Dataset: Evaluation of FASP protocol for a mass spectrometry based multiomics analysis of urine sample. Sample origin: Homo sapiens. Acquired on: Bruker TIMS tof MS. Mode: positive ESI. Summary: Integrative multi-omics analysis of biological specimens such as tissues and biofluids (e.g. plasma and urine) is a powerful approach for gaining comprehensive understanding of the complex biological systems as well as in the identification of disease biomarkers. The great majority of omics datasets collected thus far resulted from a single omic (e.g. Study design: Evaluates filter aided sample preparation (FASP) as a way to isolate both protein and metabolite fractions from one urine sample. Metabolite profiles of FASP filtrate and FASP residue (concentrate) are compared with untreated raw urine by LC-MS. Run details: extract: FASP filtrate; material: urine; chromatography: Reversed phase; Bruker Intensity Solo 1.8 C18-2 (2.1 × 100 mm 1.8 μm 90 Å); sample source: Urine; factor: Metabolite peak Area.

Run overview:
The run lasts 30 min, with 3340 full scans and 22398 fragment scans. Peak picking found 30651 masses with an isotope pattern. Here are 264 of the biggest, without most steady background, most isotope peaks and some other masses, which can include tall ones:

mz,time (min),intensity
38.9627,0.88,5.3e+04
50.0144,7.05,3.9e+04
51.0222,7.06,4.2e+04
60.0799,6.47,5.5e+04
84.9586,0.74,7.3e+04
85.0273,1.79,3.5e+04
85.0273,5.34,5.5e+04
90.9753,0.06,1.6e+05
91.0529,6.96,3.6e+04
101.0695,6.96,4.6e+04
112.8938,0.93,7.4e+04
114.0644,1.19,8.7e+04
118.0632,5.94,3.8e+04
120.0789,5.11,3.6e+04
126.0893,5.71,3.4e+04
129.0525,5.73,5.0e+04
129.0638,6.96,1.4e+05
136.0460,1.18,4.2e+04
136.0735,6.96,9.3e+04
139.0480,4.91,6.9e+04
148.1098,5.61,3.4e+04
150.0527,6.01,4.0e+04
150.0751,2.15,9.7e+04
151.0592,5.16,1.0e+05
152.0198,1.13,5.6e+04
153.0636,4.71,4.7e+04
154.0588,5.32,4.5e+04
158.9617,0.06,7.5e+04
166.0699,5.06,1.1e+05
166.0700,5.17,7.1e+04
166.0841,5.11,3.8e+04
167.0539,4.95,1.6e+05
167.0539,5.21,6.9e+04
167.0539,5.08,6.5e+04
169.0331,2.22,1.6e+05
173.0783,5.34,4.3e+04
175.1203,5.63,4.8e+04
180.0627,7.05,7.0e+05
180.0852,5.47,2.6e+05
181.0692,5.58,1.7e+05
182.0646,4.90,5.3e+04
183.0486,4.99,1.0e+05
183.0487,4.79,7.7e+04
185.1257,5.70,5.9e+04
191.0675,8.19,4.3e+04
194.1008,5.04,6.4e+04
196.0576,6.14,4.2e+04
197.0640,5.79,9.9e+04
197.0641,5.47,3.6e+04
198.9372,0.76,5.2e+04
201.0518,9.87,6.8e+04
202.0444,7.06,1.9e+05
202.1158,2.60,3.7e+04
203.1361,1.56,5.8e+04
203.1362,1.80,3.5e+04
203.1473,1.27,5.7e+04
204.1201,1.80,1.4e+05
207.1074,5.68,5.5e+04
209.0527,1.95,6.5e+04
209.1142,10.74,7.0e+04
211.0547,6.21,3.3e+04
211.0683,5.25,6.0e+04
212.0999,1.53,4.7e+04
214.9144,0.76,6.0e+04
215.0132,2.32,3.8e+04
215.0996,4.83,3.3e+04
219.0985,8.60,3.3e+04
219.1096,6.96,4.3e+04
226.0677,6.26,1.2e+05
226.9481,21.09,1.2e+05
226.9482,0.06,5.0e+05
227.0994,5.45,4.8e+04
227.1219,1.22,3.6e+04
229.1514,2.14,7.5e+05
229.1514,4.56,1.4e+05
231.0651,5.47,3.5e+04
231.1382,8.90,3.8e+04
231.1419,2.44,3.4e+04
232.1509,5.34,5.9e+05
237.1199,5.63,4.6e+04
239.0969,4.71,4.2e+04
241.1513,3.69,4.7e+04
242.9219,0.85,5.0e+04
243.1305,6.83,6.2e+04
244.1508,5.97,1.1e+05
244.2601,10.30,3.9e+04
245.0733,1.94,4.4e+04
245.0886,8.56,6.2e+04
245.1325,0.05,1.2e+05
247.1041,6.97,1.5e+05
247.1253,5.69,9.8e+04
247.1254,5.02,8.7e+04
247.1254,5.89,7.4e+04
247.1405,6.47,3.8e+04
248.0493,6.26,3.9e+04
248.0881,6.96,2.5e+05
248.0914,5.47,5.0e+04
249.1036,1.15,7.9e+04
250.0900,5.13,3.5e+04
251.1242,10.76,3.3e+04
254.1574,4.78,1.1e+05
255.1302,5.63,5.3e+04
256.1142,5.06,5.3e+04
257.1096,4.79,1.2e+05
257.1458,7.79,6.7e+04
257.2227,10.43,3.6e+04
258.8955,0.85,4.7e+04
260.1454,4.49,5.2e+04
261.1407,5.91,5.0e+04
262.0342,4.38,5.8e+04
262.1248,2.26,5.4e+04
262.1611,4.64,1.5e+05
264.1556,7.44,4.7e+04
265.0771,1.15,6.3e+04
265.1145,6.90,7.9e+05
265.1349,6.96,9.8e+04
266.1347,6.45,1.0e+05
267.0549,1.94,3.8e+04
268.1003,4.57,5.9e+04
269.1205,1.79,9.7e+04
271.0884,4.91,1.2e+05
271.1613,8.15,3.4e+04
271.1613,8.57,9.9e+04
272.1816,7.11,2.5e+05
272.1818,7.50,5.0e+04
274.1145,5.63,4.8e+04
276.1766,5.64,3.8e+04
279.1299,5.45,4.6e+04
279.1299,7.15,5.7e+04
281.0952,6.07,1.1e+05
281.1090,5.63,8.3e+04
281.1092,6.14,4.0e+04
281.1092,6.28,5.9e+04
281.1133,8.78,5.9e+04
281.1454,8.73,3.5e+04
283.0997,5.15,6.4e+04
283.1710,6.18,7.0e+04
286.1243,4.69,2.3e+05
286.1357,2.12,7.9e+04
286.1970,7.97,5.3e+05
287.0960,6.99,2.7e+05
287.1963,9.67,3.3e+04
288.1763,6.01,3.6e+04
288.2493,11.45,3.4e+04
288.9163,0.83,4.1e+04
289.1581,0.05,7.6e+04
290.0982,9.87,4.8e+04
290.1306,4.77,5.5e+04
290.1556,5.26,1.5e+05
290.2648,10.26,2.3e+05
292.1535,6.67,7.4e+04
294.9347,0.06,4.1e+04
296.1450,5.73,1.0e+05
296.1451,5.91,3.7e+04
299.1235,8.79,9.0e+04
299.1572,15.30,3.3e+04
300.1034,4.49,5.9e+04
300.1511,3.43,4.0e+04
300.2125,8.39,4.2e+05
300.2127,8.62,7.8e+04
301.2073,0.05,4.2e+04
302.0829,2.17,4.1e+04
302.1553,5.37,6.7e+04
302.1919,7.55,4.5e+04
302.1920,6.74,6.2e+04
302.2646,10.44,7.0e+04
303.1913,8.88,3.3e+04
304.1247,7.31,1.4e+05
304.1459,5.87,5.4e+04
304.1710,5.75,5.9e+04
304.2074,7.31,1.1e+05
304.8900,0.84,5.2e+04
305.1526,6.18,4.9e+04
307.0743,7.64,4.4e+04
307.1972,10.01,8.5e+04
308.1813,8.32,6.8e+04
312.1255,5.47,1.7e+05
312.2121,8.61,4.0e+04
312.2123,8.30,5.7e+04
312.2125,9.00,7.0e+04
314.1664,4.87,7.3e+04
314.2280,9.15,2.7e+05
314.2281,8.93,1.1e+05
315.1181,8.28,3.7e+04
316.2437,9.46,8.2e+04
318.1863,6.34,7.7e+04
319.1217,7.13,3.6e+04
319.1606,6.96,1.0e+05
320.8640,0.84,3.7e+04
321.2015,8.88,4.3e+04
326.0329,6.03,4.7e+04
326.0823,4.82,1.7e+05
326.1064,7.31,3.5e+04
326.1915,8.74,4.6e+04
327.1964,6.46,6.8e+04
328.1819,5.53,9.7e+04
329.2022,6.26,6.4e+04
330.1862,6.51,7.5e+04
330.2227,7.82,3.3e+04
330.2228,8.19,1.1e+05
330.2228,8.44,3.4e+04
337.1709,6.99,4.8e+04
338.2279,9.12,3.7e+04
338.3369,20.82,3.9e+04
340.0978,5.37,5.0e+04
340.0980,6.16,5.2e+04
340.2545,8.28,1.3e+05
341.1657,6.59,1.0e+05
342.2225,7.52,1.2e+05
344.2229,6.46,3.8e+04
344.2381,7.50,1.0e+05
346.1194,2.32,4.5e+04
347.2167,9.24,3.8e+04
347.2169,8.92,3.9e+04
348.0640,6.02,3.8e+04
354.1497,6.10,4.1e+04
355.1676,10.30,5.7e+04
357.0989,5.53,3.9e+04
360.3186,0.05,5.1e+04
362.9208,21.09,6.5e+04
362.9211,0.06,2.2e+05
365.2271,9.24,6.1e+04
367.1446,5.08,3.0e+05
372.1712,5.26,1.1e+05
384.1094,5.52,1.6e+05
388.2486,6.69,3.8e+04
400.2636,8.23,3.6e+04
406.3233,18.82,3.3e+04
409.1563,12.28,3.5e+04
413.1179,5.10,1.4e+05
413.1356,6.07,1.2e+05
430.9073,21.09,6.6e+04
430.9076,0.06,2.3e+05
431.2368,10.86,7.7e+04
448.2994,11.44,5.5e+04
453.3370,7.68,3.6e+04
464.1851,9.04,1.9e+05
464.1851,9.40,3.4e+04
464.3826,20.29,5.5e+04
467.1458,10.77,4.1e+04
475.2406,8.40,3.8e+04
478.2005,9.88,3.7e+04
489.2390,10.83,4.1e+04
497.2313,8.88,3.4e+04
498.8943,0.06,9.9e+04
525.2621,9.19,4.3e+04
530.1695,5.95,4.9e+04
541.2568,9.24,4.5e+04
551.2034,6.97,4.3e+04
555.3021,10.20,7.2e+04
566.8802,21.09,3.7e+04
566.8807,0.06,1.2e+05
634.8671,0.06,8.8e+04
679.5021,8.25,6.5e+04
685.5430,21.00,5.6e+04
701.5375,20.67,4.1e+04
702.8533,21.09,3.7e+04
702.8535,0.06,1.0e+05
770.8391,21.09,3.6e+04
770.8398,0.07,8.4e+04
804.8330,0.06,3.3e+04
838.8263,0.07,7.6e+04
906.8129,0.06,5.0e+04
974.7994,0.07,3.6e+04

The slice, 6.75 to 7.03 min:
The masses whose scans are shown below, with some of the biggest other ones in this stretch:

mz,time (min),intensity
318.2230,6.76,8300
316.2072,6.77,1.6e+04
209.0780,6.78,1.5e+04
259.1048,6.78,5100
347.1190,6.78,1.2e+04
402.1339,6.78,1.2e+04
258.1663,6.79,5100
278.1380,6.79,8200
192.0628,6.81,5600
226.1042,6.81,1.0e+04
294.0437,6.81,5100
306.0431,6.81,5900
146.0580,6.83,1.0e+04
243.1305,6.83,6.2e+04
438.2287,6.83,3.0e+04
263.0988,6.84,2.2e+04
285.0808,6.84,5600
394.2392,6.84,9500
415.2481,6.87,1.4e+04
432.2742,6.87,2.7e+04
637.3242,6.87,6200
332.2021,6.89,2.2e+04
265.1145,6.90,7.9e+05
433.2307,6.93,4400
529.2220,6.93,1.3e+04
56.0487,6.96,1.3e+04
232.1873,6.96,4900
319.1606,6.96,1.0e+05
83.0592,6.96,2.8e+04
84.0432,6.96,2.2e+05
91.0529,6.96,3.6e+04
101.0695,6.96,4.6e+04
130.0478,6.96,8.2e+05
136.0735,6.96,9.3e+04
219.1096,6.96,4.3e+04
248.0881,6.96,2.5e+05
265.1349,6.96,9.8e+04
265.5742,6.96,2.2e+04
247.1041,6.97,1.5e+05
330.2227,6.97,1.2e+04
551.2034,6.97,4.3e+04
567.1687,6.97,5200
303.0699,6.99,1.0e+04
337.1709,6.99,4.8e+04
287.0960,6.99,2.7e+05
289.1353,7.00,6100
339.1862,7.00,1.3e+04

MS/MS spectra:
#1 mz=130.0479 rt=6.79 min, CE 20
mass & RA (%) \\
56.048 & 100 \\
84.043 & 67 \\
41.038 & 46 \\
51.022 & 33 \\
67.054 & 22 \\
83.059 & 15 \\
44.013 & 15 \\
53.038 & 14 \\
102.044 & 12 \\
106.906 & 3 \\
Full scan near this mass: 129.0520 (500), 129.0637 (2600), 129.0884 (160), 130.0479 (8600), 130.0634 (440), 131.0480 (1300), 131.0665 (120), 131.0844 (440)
Ion formula probably C5H8NO3+. May be an in-source fragment.
Peaks:
  84.043 C4H6NO+ (CH2O2 lost)
  56.048 C3H6N+ (C2H2O3 lost)
  53.038 C4H5+ (CH3NO3 lost)
  51.022 C4H3+ (CH5NO3 lost)
  44.013 CH2NO+ (C4H6O2 lost)
  41.038 C3H5+ (C2H3NO3 lost)

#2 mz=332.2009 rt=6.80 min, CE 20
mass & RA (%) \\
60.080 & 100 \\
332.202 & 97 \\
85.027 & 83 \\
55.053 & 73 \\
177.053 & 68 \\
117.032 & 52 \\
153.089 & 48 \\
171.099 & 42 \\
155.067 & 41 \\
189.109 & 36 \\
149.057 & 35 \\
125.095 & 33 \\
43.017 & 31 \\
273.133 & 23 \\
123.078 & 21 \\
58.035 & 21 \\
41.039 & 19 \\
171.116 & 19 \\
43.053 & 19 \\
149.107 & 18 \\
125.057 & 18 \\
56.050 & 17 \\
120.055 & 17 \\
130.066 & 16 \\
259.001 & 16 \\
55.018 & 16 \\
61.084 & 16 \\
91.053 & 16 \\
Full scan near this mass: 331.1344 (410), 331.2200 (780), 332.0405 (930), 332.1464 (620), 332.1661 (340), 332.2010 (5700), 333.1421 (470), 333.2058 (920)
Probably CAR 9:1;O2, C16H29NO6, as [M+H]+. A better scan would help confirm this.
Peaks:
  332.202 C16H30NO6+ precursor
  273.133 C13H21O6+ (C3H9N lost)
  189.109 C9H17O4+ (C7H13NO2 lost)
  177.053 C10H9O3+
  171.116 C13H15+
  171.099 C9H15O3+ (C7H15NO3 lost)
  153.089 C9H13O2+ (C7H17NO4 lost)
  149.057 C9H9O2+
  130.066 C9H8N+
  125.095 C8H13O+
  123.078 C8H11O+
  117.032 C8H5O+
  91.053 C7H7+
  85.027 C4H5O2+
  60.080 C3H10N+
  56.050 C3H6N+
  55.053 C4H7+
  55.018 C3H3O+
  43.053 C3H7+
  43.017 C2H3O+
  41.039 C3H5+

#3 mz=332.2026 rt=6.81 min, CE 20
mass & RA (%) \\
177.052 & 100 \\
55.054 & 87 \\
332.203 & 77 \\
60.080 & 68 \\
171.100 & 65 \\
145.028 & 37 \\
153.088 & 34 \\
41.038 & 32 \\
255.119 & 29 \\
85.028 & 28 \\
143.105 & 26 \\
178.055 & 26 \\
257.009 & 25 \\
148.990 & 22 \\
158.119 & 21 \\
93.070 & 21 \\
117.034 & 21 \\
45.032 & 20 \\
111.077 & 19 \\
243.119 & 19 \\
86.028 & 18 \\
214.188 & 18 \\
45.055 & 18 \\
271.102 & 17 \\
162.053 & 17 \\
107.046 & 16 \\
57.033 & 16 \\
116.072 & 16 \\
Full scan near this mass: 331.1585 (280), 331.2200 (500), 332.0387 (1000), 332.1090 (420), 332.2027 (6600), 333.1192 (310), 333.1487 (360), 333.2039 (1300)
Probably CAR 9:1;O2, C16H29NO6, as [M+H]+. A better scan would help confirm this.
Peaks:
  332.203 C16H30NO6+ precursor
  255.119 C13H19O5+
  243.119 C12H19O5+ (C4H11NO lost)
  177.052 C10H9O3+
  171.100 C9H15O3+ (C7H15NO3 lost)
  162.053 C9H8NO2+
  145.028 C9H5O2+
  143.105 C8H15O2+ (C8H15NO4 lost)
  117.034 C8H5O+
  116.072 C5H10NO2+
  93.070 C7H9+
  85.028 C4H5O2+
  60.080 C3H10N+
  57.033 C3H5O+
  55.054 C4H7+
  45.032 C2H5O+
  41.038 C3H5+

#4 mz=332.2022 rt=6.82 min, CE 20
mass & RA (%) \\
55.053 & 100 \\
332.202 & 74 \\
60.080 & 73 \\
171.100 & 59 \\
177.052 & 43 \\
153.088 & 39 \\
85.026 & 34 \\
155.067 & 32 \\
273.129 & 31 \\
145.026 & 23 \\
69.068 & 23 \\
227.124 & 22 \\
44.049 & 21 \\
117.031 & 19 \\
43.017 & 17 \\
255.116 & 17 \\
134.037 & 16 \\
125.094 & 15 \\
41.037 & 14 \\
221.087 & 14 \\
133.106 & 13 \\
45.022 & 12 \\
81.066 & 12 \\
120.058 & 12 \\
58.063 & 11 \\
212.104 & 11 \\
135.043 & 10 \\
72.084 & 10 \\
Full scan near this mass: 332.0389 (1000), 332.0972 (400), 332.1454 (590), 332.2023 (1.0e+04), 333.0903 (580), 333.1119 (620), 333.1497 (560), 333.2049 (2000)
Probably CAR 9:1;O2, C16H29NO6, as [M+H]+. A better scan would help confirm this.
Peaks:
  332.202 C16H30NO6+ precursor
  273.129 C13H21O6+ (C3H9N lost)
  177.052 C10H9O3+
  171.100 C9H15O3+ (C7H15NO3 lost)
  153.088 C9H13O2+ (C7H17NO4 lost)
  145.026 C9H5O2+
  135.043 C8H7O2+
  125.094 C8H13O+
  69.068 C5H9+
  60.080 C3H10N+
  58.063 C3H8N+
  55.053 C4H7+
  44.049 C2H6N+
  43.017 C2H3O+
  41.037 C3H5+

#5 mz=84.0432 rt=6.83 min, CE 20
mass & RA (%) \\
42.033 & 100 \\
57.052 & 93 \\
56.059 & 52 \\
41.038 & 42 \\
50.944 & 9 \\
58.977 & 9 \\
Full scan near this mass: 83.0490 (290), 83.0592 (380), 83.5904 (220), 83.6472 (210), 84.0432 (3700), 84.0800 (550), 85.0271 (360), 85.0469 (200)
Elutes with scan 1, which has this ion among its fragments, so it may be a piece formed before the scan. Going by this scan only: Composition C4H6NO+; not identified further. A better scan would help confirm this. Much of the strong signal is not assigned to this ion.

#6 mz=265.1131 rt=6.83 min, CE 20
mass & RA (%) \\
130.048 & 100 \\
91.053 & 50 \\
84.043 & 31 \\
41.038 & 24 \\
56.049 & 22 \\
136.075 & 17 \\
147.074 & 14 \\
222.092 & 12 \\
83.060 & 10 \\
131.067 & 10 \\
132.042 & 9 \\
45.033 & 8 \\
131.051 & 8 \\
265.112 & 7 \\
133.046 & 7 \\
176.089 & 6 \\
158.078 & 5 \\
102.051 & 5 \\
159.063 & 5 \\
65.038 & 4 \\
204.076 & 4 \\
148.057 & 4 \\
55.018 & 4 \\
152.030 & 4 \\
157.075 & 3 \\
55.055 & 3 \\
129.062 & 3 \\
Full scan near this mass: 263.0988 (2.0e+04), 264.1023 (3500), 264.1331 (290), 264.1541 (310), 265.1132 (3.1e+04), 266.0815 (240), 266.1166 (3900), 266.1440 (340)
[M+H]+ of C13H16N2O4, probably Phenylacetylglutamine, NC(=O)CCC(NC(=O)Cc1ccccc1)C(=O)O. Likely class: Carboxylic acids and derivatives.
Chance of each structure for C13H16N2O4 [M+H]+:
  Phenylacetylglutamine, NC(=O)CCC(NC(=O)Cc1ccccc1)C(=O)O (84%)
  not listed (16%)
Peaks:
  176.089 C7H14NO4+ (C6H3N lost)
  159.063 C7H11O4+ (C6H6N2 lost)
  147.074 C5H11N2O3+ (C8H6O lost)
  136.075 C8H10NO+ (C5H7NO3 lost)
  132.042 C8H6NO+ (C5H11NO3 lost)
  130.048 C5H8NO3+ (C8H9NO lost)
  91.053 C7H7+ benzyl/tropylium
  84.043 C4H6NO+ (C9H11NO3 lost)
  83.060 C4H7N2+ (C9H10O4 lost)
  65.038 C5H5+
  56.049 C3H6N+
  45.033 C2H5O+
  41.038 C3H5+

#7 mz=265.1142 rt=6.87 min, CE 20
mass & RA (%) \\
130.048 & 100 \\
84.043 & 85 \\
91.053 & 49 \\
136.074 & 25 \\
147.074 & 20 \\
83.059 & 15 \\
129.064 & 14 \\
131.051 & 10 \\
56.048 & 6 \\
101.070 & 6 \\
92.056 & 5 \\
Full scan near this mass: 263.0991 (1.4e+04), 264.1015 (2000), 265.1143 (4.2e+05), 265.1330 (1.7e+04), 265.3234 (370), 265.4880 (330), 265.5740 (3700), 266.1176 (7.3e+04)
[M+H]+ of C13H16N2O4: Phenylacetylglutamine, NC(=O)CCC(NC(=O)Cc1ccccc1)C(=O)O. Likely class: Carboxylic acids and derivatives.
Chance of each structure for C13H16N2O4 [M+H]+:
  Phenylacetylglutamine, NC(=O)CCC(NC(=O)Cc1ccccc1)C(=O)O (91%)
  not listed (9%)
Peaks:
  147.074 C5H11N2O3+ (C8H6O lost)
  136.074 C8H10NO+ (C5H7NO3 lost)
  130.048 C5H8NO3+ (C8H9NO lost)
  129.064 C5H9N2O2+ (C8H8O2 lost)
  101.070 C4H9N2O+ (C9H8O3 lost)
  91.053 C7H7+ benzyl/tropylium
  84.043 C4H6NO+ (C9H11NO3 lost)
  83.059 C4H7N2+ (C9H10O4 lost)
  56.048 C3H6N+

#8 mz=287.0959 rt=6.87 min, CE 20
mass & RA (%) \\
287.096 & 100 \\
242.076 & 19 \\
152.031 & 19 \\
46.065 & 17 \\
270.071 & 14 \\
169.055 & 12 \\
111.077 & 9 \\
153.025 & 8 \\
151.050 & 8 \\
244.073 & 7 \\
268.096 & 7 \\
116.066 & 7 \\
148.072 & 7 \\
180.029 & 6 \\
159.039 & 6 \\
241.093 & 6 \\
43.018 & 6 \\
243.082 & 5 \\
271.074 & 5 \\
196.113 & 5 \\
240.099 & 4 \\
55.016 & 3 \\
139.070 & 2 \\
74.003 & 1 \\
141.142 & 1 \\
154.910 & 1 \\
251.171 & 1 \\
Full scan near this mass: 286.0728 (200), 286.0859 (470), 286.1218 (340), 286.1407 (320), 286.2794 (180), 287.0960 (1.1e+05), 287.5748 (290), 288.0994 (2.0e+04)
Phenylacetylglutamine, NC(=O)CCC(NC(=O)Cc1ccccc1)C(=O)O or a close isomer (C13H16N2O4, [M+Na]+). Likely class: Carboxylic acids and derivatives. A better scan would help confirm this.
Chance of each structure for C13H16N2O4 [M+Na]+:
  Phenylacetylglutamine, NC(=O)CCC(NC(=O)Cc1ccccc1)C(=O)O (39%)
  not listed (61%)
Peaks:
  287.096 C13H16N2NaO4+ precursor
  270.071 C13H13NNaO4+ (NH3 lost)
  242.076 C12H13NNaO3+ (CH3NO lost)
  241.093 C12H14N2NaO2+ (CH2O2 lost)
  180.029 C8H6NO4+ (C5H10NNa lost)
  153.025 C4H6N2NaO3+ (C9H10O lost)
  152.031 C5H7NNaO3+ (C8H9NO lost)
  148.072 C7H11NNaO+ (C6H5NO3 lost)
  139.070 C3H11N2O4+ (C10H5Na lost)
  111.077 C5H12NaO+ (C8H4N2O3 lost)
  46.065 C2H8N+
  43.018 C2H3O+

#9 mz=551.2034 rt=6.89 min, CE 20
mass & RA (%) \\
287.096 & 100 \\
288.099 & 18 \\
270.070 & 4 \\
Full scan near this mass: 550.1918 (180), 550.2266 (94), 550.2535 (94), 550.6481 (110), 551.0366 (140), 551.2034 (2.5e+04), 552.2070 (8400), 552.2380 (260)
Comes out with scan 8, and the two masses fit one molecule, C13H16N2O4, as [M+Na]+ there and [2M+Na]+ here. The ion is then C26H32N4NaO8+.

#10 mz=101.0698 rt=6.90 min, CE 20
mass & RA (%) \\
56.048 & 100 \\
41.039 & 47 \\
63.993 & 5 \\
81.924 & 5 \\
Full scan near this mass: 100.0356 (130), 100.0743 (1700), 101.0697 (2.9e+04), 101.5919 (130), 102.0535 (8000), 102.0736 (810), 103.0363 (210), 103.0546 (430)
Composition C4H9N2O+; not identified further. This ion alone may not settle the call.
Peaks:
  56.048 C3H6N+ (CH3NO lost)
  41.039 C3H5+ (CH4N2O lost)

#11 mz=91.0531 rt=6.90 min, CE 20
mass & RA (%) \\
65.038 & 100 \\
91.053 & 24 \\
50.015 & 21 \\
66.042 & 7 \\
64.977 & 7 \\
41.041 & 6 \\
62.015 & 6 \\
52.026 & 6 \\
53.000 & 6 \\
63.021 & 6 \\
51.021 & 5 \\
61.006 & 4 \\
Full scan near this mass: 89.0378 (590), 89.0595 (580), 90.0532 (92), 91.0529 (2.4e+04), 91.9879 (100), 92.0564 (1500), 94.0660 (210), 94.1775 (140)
Composition C7H7+; not identified further.
Peaks:
  91.053 C7H7+ precursor
  65.038 C5H5+ (C2H2 lost)
  63.021 C5H3+ (C2H4 lost)

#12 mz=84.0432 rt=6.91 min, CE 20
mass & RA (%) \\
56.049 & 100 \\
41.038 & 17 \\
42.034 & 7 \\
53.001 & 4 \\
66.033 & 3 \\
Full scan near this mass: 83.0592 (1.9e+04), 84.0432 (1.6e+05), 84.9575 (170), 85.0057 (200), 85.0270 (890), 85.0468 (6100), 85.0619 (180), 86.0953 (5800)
Appears at about the same time as scan 1, which has this ion among its fragments, so it may be a piece formed before the scan. From this scan alone: Composition C4H6NO+; not identified further. May be an in-source fragment.
Peaks:
  56.049 C3H6N+ (CO lost)
  42.034 C2H4N+ (C2H2O lost)
  41.038 C3H5+ (HNCO lost)

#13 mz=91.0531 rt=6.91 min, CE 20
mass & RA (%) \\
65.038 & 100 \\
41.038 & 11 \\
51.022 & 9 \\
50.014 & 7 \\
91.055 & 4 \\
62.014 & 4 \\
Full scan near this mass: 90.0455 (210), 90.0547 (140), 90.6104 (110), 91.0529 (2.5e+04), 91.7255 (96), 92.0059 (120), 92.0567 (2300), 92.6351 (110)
Composition C7H7+; not identified further.
Peaks:
  91.055 C7H7+ precursor
  65.038 C5H5+ (C2H2 lost)
  51.022 C4H3+ (C3H4 lost)
  41.038 C3H5+ (C4H2 lost)

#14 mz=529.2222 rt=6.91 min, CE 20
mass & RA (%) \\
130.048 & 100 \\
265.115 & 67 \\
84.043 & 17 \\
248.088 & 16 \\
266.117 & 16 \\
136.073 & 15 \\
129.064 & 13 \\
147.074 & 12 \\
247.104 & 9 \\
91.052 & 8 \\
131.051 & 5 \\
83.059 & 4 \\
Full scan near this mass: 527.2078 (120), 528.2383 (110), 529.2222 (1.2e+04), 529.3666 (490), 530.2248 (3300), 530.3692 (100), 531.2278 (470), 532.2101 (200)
Comes out with scan 6, and together they fit one molecule, C13H16N2O4, as [M+H]+ there and [2M+H]+ here. So this ion is probably C26H33N4O8+.
Peaks:
  147.074 C5H11N2O3+
  129.064 C5H9N2O2+
  91.052 C7H7+
  84.043 C4H6NO+

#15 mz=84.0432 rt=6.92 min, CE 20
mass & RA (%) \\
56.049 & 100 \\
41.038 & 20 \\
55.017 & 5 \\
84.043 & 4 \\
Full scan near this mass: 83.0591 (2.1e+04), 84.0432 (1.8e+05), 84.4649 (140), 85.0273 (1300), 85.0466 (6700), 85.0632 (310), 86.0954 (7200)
Appears at about the same time as scan 1, which has this ion among its fragments, so it may be a piece formed before the scan. Without that clue: Composition C4H6NO+; not identified further. May be an in-source fragment.
Peaks:
  84.043 C4H6NO+ precursor
  56.049 C3H6N+ (CO lost)
  55.017 C3H3O+ (CH3N lost)
  41.038 C3H5+ (HNCO lost)

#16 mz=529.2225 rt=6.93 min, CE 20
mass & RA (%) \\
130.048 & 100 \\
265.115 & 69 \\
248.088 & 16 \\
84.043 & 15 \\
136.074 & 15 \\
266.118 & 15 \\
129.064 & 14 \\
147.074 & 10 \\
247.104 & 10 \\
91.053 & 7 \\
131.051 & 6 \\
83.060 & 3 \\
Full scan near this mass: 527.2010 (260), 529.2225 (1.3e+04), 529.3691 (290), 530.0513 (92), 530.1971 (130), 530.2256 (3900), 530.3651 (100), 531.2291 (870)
Elutes with scan 6, and the two masses fit one molecule, C13H16N2O4, as [M+H]+ there and [2M+H]+ here. The ion is then C26H33N4O8+.
Peaks:
  147.074 C5H11N2O3+
  129.064 C5H9N2O2+
  91.053 C7H7+
  84.043 C4H6NO+

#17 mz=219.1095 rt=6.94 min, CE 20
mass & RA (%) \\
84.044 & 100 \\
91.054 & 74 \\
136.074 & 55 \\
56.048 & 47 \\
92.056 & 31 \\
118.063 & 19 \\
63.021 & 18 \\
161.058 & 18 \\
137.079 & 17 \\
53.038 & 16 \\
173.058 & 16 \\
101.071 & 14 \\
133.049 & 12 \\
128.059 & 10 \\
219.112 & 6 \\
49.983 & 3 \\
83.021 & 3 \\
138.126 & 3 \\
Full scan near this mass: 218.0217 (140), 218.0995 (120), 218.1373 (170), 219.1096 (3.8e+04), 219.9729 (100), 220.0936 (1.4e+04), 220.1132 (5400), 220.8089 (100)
Ion C12H15N2O2+, likely [M+H]+ of C12H14N2O2; structure open.
Peaks:
  219.112 C12H15N2O2+ precursor
  173.058 C11H9O2+ (CH6N2 lost)
  161.058 C10H9O2+ (C2H6N2 lost)
  136.074 C8H10NO+ (C4H5NO lost)
  118.063 C8H8N+ (C4H7NO2 lost)
  101.071 C4H9N2O+ (C8H6O lost)
  91.054 C7H7+ (C5H8N2O2 lost)
  84.044 C4H6NO+ (C8H9NO lost)
  63.021 C5H3+ (C7H12N2O2 lost)
  56.048 C3H6N+ (C9H9NO2 lost)
  53.038 C4H5+ (C8H10N2O2 lost)

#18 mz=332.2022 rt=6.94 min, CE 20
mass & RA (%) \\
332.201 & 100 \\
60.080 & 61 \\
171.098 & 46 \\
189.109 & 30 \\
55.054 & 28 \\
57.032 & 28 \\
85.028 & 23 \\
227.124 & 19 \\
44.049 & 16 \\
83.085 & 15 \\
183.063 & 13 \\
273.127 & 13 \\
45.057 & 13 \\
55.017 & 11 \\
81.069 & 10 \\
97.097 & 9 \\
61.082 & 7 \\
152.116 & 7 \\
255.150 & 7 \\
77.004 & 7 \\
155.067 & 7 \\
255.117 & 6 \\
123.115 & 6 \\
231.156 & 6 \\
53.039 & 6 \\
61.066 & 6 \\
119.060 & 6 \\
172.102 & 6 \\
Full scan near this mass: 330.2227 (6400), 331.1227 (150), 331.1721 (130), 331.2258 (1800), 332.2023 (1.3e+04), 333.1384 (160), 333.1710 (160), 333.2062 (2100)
Probably CAR 9:1;O2, C16H29NO6, as [M+H]+. A better scan would help confirm this.
Peaks:
  332.201 C16H30NO6+ precursor
  231.156 C12H23O4+ (C4H7NO2 lost)
  227.124 C12H19O4+ (C4H11NO2 lost)
  123.115 C9H15+
  85.028 C4H5O2+
  83.085 C6H11+
  81.069 C6H9+
  60.080 C3H10N+
  57.032 C3H5O+
  55.054 C4H7+
  55.017 C3H3O+
  53.039 C4H5+
  44.049 C2H6N+

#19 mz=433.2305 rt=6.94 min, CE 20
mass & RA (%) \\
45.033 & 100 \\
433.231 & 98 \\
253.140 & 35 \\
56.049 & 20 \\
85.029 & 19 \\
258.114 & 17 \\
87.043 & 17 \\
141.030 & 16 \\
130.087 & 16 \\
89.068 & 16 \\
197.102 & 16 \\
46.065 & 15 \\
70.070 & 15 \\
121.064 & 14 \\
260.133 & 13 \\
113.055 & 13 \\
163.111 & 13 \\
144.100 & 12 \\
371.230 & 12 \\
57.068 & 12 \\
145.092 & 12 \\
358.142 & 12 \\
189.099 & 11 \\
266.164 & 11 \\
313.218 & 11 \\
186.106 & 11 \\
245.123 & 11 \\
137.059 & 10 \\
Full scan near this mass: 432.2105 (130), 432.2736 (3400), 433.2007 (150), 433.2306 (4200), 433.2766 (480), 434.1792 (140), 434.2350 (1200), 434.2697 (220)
Fragments with one fitting formula: 87.043 C4H7O2+, 85.029 C4H5O2+, 57.068 C4H9+, 56.049 C3H6N+, 46.065 C2H8N+, 45.033 C2H5O+. No formula scored well. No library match.

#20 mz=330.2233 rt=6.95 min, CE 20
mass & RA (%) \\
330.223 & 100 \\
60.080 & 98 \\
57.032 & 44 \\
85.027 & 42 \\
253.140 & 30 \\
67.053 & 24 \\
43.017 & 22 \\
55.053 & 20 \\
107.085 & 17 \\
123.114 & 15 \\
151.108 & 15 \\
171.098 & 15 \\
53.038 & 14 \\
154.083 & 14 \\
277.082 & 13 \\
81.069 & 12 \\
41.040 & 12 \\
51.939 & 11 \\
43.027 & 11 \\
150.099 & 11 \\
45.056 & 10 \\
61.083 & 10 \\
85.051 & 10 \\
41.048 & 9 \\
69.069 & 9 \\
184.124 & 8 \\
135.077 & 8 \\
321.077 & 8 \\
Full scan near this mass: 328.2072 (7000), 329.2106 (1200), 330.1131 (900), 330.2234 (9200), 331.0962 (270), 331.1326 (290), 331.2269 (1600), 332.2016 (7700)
Ion formula probably C17H32NO5+. A better scan would help confirm this.
Peaks:
  330.223 C17H32NO5+ precursor
  253.140 C14H21O4+
  123.114 C9H15+
  107.085 C8H11+
  85.027 C4H5O2+
  81.069 C6H9+
  69.069 C5H9+
  67.053 C5H7+
  60.080 C3H10N+
  57.032 C3H5O+
  55.053 C4H7+
  53.038 C4H5+
  43.017 C2H3O+
  41.040 C3H5+

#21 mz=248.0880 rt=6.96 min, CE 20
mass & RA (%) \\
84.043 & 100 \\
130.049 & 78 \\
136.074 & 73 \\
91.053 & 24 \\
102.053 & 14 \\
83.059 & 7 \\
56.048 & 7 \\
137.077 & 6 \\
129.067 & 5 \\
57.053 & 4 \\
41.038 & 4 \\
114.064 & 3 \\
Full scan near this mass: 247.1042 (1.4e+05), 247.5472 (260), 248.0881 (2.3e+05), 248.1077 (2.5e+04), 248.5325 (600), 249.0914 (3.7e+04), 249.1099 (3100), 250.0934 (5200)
Tentatively N-Phenylacetylglutamic acid, O=C(O)CCC(NC(=O)Cc1ccccc1)C(=O)O or a related isomer (C13H15NO5, [M+H-H2O]+). Likely class: Carboxylic acids and derivatives.
Chance of each structure for C13H15NO5 [M+H-H2O]+:
  N-Phenylacetylglutamic acid, O=C(O)CCC(NC(=O)Cc1ccccc1)C(=O)O (44%)
  not listed (56%)
Peaks:
  136.074 C8H10NO+ (C5H4O3 lost)
  130.049 C5H8NO3+ (C8H6O lost)
  102.053 C4H8NO2+ (C9H6O2 lost)
  91.053 C7H7+ (C6H7NO4 lost)
  84.043 C4H6NO+ (C9H8O3 lost)
  56.048 C3H6N+ (C10H8O4 lost)

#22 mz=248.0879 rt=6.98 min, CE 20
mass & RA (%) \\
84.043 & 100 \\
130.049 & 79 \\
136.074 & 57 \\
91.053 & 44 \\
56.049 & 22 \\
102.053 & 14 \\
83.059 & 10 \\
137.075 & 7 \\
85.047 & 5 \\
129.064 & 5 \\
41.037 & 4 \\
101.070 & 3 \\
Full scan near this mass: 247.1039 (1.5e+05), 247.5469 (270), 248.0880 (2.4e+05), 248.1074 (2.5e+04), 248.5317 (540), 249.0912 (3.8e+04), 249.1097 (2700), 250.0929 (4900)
Tentatively N-Phenylacetylglutamic acid, O=C(O)CCC(NC(=O)Cc1ccccc1)C(=O)O or a related isomer (C13H15NO5, [M+H-H2O]+). Likely class: Carboxylic acids and derivatives.
Chance of each structure for C13H15NO5 [M+H-H2O]+:
  N-Phenylacetylglutamic acid, O=C(O)CCC(NC(=O)Cc1ccccc1)C(=O)O (44%)
  not listed (56%)
Peaks:
  136.074 C8H10NO+ (C5H4O3 lost)
  130.049 C5H8NO3+ (C8H6O lost)
  102.053 C4H8NO2+ (C9H6O2 lost)
  91.053 C7H7+ (C6H7NO4 lost)
  84.043 C4H6NO+ (C9H8O3 lost)
  56.049 C3H6N+ (C10H8O4 lost)
  41.037 C3H5+

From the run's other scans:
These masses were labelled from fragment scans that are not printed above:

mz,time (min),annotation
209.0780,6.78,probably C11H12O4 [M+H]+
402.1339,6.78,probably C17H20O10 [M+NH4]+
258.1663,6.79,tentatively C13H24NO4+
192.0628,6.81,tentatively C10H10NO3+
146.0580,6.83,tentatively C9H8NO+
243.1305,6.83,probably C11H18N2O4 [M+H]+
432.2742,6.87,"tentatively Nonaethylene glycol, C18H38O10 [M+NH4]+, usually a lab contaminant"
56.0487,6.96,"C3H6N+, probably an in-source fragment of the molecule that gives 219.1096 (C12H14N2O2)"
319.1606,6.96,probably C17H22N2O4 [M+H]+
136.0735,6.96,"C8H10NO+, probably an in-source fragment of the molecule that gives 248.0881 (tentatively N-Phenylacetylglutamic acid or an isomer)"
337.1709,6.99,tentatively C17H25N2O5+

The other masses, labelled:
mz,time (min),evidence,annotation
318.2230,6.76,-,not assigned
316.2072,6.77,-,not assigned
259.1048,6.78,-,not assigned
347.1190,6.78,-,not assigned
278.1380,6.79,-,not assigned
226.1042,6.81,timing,probably [M+H-NH3]+ of the molecule that gives 243.1305 (C11H18N2O4)
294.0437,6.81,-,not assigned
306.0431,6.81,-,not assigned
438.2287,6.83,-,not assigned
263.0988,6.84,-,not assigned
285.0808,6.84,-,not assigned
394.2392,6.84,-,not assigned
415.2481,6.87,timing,"probably [M+H]+ of the molecule that gives 432.2742 (tentatively Nonaethylene glycol), usually a lab contaminant"
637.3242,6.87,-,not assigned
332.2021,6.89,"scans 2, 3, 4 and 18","likely CAR 9:1;O2, C16H29NO6 [M+H]+"
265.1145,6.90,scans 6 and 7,"likely Phenylacetylglutamine, C13H16N2O4 [M+H]+"
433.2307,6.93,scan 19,not assigned
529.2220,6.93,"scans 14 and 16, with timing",probably [2M+H]+ of the molecule that gives 265.1145 (likely Phenylacetylglutamine)
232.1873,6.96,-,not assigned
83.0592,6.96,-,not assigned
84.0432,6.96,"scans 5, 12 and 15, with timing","C4H6NO+, probably an in-source fragment of the molecule that gives 248.0881 (tentatively N-Phenylacetylglutamic acid or an isomer)"
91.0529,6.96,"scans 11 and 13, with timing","C7H7+, probably an in-source fragment of the molecule that gives 248.0881 (tentatively N-Phenylacetylglutamic acid or an isomer)"
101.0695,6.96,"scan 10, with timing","C4H9N2O+, probably an in-source fragment of the molecule that gives 219.1096 (C12H14N2O2)"
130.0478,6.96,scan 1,tentatively C5H8NO3+
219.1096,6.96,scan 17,probably C12H14N2O2 [M+H]+
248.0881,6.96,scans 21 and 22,"tentatively N-Phenylacetylglutamic acid or an isomer, C13H15NO5 [M+H-H2O]+"
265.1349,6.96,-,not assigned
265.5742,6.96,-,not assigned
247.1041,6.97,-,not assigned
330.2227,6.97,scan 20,tentatively C17H32NO5+
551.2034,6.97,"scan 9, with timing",probably [2M+Na]+ of the molecule that gives 287.0960 (likely Phenylacetylglutamine or an isomer)
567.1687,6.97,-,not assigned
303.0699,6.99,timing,probably [M+K]+ of the molecule that gives 287.0960 (likely Phenylacetylglutamine or an isomer)
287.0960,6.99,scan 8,"likely Phenylacetylglutamine or an isomer, C13H16N2O4 [M+Na]+"
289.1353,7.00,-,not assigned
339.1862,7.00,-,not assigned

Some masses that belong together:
- At 6.83 min, 2 masses probably come from one molecule, C11H18N2O4: 243.1305 [M+H]+ and 226.1042 [M+H-NH3]+.
- At 6.87 min, 2 masses probably come from one molecule, tentatively Nonaethylene glycol (C18H38O10), usually a lab contaminant: 432.2742 [M+NH4]+ and 415.2481 [M+H]+.
- At 6.90 min, 2 masses probably come from one molecule, likely Phenylacetylglutamine (C13H16N2O4): 265.1145 [M+H]+ and 529.2220 [2M+H]+.
- At 6.96 min, 4 masses probably come from one molecule, tentatively N-Phenylacetylglutamic acid or an isomer (C13H15NO5): 248.0881 [M+H-H2O]+, 84.0432 fragment, 91.0529 fragment and 136.0735 fragment.
- At 6.96 min, 3 masses probably come from one molecule, C12H14N2O2: 219.1096 [M+H]+, 56.0487 fragment and 101.0695 fragment.
- At 6.99 min, 3 masses probably come from one molecule, likely Phenylacetylglutamine or an isomer (C13H16N2O4): 287.0960 [M+Na]+, 303.0699 [M+K]+ and 551.2034 [2M+Na]+.